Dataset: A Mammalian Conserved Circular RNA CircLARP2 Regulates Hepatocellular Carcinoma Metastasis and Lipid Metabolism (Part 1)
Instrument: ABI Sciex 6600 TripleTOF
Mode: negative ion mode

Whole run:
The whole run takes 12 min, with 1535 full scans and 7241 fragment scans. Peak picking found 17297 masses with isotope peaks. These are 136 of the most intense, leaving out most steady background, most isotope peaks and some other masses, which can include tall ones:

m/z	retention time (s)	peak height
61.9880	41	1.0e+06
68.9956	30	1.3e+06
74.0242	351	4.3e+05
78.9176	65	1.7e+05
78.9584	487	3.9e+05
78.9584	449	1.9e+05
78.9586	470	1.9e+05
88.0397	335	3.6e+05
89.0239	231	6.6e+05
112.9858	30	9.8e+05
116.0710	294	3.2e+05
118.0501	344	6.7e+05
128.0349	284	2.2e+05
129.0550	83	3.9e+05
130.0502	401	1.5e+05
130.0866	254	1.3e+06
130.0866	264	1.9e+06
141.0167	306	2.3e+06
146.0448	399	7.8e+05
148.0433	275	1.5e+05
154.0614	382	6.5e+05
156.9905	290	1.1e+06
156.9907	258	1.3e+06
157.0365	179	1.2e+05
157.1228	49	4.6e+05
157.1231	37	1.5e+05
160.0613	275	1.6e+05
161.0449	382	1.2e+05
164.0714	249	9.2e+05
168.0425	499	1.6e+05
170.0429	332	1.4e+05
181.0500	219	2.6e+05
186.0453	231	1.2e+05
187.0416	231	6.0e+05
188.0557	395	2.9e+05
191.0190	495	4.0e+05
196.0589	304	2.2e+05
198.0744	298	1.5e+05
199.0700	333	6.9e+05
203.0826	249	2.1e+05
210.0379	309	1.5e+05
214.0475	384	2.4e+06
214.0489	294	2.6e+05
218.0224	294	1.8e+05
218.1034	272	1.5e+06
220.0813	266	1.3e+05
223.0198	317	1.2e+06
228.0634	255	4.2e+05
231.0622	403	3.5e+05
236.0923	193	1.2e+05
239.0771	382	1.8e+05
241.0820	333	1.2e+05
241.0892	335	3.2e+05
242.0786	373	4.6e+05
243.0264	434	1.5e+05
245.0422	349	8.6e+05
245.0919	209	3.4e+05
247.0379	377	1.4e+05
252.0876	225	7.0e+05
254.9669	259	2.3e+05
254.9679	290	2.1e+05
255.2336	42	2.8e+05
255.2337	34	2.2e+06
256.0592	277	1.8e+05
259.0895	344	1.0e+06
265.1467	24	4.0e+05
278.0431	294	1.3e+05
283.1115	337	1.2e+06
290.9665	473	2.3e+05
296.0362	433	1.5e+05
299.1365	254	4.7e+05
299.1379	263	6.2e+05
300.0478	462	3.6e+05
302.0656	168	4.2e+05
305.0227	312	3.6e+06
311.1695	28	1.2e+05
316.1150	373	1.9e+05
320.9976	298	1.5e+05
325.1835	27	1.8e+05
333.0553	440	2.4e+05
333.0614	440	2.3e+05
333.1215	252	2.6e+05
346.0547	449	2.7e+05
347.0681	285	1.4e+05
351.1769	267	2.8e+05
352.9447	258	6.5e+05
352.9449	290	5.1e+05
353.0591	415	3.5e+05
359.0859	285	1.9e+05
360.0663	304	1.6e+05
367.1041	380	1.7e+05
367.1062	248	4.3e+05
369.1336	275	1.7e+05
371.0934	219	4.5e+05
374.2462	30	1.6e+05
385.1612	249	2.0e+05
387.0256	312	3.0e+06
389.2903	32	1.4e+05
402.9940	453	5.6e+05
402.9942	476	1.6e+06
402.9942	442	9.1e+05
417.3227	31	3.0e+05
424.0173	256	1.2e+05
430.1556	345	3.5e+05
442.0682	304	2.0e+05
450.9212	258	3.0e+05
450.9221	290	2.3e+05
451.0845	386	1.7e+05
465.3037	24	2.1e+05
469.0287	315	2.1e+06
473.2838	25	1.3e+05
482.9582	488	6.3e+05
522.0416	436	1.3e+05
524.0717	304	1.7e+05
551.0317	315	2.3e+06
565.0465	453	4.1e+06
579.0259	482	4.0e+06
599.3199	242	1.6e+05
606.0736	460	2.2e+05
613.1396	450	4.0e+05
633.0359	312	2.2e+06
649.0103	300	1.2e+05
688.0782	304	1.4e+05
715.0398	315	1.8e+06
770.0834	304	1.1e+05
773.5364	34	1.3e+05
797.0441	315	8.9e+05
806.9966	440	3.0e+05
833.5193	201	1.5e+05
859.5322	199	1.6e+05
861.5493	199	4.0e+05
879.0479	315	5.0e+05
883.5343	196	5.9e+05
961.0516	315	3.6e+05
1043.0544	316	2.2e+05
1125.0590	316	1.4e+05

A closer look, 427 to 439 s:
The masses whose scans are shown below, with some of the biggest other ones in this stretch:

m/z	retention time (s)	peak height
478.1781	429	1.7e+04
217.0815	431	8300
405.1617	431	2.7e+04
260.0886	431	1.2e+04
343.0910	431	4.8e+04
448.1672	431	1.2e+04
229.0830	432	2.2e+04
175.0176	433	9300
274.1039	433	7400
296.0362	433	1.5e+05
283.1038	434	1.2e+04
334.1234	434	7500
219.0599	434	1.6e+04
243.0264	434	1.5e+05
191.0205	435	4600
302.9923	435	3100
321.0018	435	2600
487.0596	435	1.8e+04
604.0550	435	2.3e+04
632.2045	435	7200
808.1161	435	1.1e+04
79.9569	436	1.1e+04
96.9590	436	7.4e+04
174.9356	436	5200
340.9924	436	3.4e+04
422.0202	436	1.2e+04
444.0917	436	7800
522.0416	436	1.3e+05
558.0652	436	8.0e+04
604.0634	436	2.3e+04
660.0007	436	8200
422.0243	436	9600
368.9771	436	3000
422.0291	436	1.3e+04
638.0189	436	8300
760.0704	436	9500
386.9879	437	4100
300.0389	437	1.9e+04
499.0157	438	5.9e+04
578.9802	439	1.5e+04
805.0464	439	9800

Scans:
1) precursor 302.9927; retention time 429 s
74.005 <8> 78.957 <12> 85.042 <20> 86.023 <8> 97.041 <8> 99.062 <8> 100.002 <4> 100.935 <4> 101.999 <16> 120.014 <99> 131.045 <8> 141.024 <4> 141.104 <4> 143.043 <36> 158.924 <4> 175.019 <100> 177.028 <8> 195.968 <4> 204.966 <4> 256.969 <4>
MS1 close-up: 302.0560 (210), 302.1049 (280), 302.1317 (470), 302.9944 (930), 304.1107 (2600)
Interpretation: By mass alone: 97.041 C4H5N2O-, 85.042 C3H5N2O-.

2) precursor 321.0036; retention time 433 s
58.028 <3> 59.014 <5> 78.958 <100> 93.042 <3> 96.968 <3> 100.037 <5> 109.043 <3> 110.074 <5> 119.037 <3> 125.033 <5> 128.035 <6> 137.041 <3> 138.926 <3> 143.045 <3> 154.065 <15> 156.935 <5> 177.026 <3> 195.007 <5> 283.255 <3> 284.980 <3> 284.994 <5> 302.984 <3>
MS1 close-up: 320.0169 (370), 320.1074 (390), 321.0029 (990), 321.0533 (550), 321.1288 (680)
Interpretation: Ranked ion formulas (unconfirmed): C9H11N2O7P2- 0.56. The first would be C9H12N2O7P2 as [M-H]-. If C9H11N2O7P2-: fragment formulas: 128.035 C5H6NO3-, 78.958 O3P-, 59.014 C2H3O2-. The spectrum may be mixed.

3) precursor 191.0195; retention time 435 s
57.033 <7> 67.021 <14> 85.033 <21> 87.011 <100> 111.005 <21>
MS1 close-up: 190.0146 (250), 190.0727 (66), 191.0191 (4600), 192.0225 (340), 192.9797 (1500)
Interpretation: C6H8O7, seen as [M-H]-; assigned to Citric acid, O=C(O)CC(O)(CC(=O)O)C(=O)O. Much of the strong signal is not assigned to this ion.

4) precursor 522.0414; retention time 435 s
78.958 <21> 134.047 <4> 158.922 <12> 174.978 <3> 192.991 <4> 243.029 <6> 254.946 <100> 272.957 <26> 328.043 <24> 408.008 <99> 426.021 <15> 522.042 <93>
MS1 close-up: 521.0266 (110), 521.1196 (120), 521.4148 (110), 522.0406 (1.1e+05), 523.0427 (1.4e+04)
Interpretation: C15H18N5O12P2-; most likely C15H19N5O12P2 as [M-H]-. No structure assigned. Confidence 0.99. Class: Purine nucleotides.
Fragment ions: 78.958 = O3P-; 426.021 = C10H14N5O10P2-; 522.042 = C15H18N5O12P2- precursor
Structure candidates for C15H19N5O12P2 [M-H]-, most likely first: 0.16 Nc1ncnc2c1ncn2C1OC(COP(=O)(O)OP(=O)(O)OCC2C=CC(=O)O2)C(O)C1O (in silico); 0.84 not listed

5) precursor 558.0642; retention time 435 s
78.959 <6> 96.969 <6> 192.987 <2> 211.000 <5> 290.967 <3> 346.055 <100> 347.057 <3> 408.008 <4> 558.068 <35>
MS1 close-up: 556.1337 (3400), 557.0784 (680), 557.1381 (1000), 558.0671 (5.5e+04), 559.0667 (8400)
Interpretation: C15H23N5O14P2, seen as [M-H]-. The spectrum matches Adenosine 5'-diphosphoribose, Nc1ncnc2c1ncn2C1OC(COP(=O)(O)OP(=O)(O)OCC(O)C(O)C(O)C=O)C(O)C1O (MSI level 2). A positional isomer or stereoisomer could give the same spectrum. Class: Nucleosides, nucleotides, and analogues / Purine nucleotides.
Fragment ions: 78.959 = O3P- metaphosphate; 96.969 = H2O4P- dihydrogen phosphate; 558.068 = C15H22N5O14P2- precursor

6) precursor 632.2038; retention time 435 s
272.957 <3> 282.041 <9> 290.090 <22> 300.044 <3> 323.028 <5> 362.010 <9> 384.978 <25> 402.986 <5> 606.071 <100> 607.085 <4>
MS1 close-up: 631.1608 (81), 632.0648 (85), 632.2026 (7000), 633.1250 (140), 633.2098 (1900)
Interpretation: Ion formula C23H38NO19-; adduct and structure open. Much of the strong signal is not assigned to this ion.

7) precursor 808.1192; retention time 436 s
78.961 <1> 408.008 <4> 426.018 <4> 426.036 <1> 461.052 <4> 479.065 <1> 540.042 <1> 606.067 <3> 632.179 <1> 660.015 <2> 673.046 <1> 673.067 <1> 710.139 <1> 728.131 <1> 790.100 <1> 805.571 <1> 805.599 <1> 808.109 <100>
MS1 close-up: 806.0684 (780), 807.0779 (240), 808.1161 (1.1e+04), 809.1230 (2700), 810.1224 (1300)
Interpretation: Likely Acetyl-CoA, CC(=O)SCCNC(=O)CCNC(=O)C(O)C(C)(C)COP(=O)(O)OP(=O)(O)OCC1OC(n2cnc3c(N)ncnc32)C(O)C1OP(=O)(O)O or a close isomer (C23H38N7O17P3S, [M-H]-). Confidence 0.87. Class: Fatty Acyls.
Fragment ions: 710.139 = C23H34N7O13P2S-; 808.109 = C23H37N7O17P3S- precursor
Structure candidates for C23H38N7O17P3S [M-H]-, most likely first: 0.32 Acetyl-CoA, CC(=O)SCCNC(=O)CCNC(=O)C(O)C(C)(C)COP(=O)(O)OP(=O)(O)OCC1OC(n2cnc3c(N)ncnc32)C(O)C1OP(=O)(O)O; 0.08 CC(=O)SCCNC(=O)CCNC(=O)C(O)C(C)(C)COP(=O)(O)OP(=O)(O)OCC1OC(n2cnc3c(N)ncnc32)C(OP(=O)(O)O)C1O; 0.07 CC(C)(COP(=O)(O)OP(=O)(O)OCC1OC(n2cnc3c(N)ncnc32)C(O)C1OP(=O)(O)O)C(O)C(=O)NCCC(=O)NCCSCC=O; 0.53 not listed

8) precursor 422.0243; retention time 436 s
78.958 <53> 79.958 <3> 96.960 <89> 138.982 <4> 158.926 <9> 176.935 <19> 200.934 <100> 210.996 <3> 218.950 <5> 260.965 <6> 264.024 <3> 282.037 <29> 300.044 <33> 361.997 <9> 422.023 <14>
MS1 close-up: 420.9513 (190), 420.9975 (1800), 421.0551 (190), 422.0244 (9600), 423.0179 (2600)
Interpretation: C10H18NO13P2-; most likely C10H19NO13P2 as [M-H]-. No structure assigned. Confidence 0.85. Class: Organooxygen compounds.
Fragment ions: 78.958 = O3P-; 200.934 = C2H3O7P2-; 282.037 = C8H13NO8P-; 422.023 = C10H18NO13P2- precursor

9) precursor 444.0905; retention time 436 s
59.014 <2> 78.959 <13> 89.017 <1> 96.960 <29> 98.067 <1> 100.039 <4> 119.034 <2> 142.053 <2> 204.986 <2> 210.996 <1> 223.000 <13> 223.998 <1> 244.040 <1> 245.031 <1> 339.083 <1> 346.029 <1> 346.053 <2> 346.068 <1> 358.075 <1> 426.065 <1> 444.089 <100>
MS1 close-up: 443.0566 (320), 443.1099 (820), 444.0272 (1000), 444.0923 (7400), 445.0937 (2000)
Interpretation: Reads as inorganic or metal-containing ion. This scan alone may not settle the call. Confidence 0.78.

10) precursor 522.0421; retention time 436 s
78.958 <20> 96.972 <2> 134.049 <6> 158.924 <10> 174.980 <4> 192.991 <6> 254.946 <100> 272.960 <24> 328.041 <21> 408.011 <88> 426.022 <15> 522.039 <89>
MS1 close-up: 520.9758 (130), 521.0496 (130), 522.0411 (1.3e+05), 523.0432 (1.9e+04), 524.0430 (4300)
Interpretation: C15H18N5O12P2-; most likely C15H19N5O12P2 as [M-H]-. No structure assigned. Confidence 0.99. Class: Purine nucleotides.
Fragment ions: 78.958 = O3P-; 408.011 = C10H12N5O9P2-; 426.022 = C10H14N5O10P2-; 522.039 = C15H18N5O12P2- precursor
Structure candidates for C15H19N5O12P2 [M-H]-, most likely first: 0.16 Nc1ncnc2c1ncn2C1OC(COP(=O)(O)OP(=O)(O)OCC2C=CC(=O)O2)C(O)C1O (in silico); 0.84 not listed

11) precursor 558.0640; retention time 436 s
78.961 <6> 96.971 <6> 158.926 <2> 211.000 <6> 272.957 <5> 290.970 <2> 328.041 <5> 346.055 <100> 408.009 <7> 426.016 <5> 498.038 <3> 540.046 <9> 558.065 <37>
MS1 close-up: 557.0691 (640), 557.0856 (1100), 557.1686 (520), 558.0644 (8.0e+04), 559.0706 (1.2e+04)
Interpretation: Adenosine 5'-diphosphoribose, C15H23N5O14P2, [M-H]-, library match (level 2). SMILES Nc1ncnc2c1ncn2C1OC(COP(=O)(O)OP(=O)(O)OCC(O)C(O)C(O)C=O)C(O)C1O. Belongs to Purine nucleotides.
Fragment ions: 96.971 = H2O4P- dihydrogen phosphate; 558.065 = C15H22N5O14P2- precursor

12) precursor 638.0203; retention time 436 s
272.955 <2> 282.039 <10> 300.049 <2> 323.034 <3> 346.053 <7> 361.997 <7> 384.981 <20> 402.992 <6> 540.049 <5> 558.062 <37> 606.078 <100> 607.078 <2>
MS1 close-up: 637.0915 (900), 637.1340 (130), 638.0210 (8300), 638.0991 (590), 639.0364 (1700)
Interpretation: Ion formula probably C15H22N5O17P2S-. This scan alone may not settle the call. Much of the strong signal is not assigned to this ion.

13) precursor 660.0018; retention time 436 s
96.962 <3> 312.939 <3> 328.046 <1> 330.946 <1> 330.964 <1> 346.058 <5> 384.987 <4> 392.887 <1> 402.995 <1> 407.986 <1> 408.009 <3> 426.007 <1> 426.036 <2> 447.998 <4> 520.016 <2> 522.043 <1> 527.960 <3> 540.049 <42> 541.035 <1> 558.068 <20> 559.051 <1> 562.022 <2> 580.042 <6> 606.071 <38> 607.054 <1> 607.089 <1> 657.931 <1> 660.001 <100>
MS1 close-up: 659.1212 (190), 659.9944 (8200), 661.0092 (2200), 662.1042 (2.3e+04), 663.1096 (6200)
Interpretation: Ion formula probably C15H21N5NaO17P2S-. This ion alone may not settle the call.

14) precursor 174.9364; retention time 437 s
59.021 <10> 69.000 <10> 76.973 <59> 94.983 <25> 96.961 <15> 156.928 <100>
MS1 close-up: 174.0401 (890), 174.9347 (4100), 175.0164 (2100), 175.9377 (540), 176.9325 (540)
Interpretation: Reads as inorganic or metal-containing ion. Confidence 0.80.

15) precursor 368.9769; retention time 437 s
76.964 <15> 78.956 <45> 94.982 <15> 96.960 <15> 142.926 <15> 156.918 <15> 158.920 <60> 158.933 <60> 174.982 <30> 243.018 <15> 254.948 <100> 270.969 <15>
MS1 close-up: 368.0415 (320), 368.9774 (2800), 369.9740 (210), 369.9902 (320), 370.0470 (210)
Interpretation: Reads as inorganic or metal-containing ion. Confidence 0.65.

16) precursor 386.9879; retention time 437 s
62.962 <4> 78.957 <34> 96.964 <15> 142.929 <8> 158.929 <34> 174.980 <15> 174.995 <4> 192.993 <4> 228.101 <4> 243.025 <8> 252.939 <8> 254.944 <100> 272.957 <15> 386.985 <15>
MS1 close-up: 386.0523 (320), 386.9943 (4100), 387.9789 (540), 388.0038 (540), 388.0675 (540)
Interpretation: Reads as inorganic or metal-containing ion. Confidence 0.65.

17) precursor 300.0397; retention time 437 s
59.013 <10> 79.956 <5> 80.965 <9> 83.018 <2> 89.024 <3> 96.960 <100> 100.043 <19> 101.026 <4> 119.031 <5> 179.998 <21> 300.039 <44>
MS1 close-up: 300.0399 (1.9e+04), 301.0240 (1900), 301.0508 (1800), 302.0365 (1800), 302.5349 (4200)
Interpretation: C8H14NO9S-; most likely C8H15NO9S as [M-H]-. No structure assigned. Confidence 0.98. Class: Organooxygen compounds.
Fragment ions: 59.013 = C2H3O2-; 80.965 = HO3S-; 96.960 = HO4S-; 300.039 = C8H14NO9S- precursor
Structure candidates for C8H15NO9S [M-H]-, most likely first: 0.22 CC(=O)NC1C(O)OC(CO)C(OS(=O)(=O)O)C1O; 0.12 CC(=O)NC1C(OS(=O)(=O)O)OC(CO)C(O)C1O; 0.03 N-Acetylglucosamine 6-sulfate, CC(=O)NC1C(O)OC(COS(=O)(=O)O)C(O)C1O; 0.63 not listed

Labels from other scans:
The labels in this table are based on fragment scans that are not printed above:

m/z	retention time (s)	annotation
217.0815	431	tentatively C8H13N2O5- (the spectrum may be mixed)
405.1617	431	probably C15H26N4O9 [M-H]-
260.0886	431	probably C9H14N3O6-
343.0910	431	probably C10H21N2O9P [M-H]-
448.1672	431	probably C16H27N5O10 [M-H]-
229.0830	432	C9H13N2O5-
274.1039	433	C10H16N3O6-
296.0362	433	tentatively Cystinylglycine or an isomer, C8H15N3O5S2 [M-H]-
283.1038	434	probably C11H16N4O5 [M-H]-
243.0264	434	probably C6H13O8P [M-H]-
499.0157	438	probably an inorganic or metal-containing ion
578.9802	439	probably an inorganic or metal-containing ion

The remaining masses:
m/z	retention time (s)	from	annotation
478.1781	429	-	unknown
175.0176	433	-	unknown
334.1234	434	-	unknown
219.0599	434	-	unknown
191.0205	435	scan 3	likely Citric acid, C6H8O7 [M-H]- (the spectrum may be mixed)
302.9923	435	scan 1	unknown
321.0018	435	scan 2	unknown
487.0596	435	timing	probably [2M-H]- of the molecule that gives 243.0264 (C6H13O8P)
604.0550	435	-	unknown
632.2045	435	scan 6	probably C23H38NO19- (the spectrum may be mixed)
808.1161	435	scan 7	likely Acetyl-CoA or an isomer, C23H38N7O17P3S [M-H]-
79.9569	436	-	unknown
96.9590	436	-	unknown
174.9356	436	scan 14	probably an inorganic or metal-containing ion
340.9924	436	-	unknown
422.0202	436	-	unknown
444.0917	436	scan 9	probably an inorganic or metal-containing ion
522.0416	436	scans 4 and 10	probably C15H19N5O12P2 [M-H]-
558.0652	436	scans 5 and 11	putatively Adenosine 5'-diphosphoribose, C15H23N5O14P2 [M-H]-
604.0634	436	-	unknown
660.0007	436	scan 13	tentatively C15H21N5NaO17P2S-
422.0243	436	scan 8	probably C10H19NO13P2 [M-H]-
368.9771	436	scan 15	probably an inorganic or metal-containing ion
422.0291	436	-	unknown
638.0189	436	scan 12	tentatively C15H22N5O17P2S- (the spectrum may be mixed)
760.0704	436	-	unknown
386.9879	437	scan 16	probably an inorganic or metal-containing ion
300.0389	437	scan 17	probably C8H15NO9S [M-H]-
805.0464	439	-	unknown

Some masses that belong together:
- At 434 s, 2 masses probably come from one molecule, C6H13O8P: 243.0264 [M-H]- and 487.0596 [2M-H]-.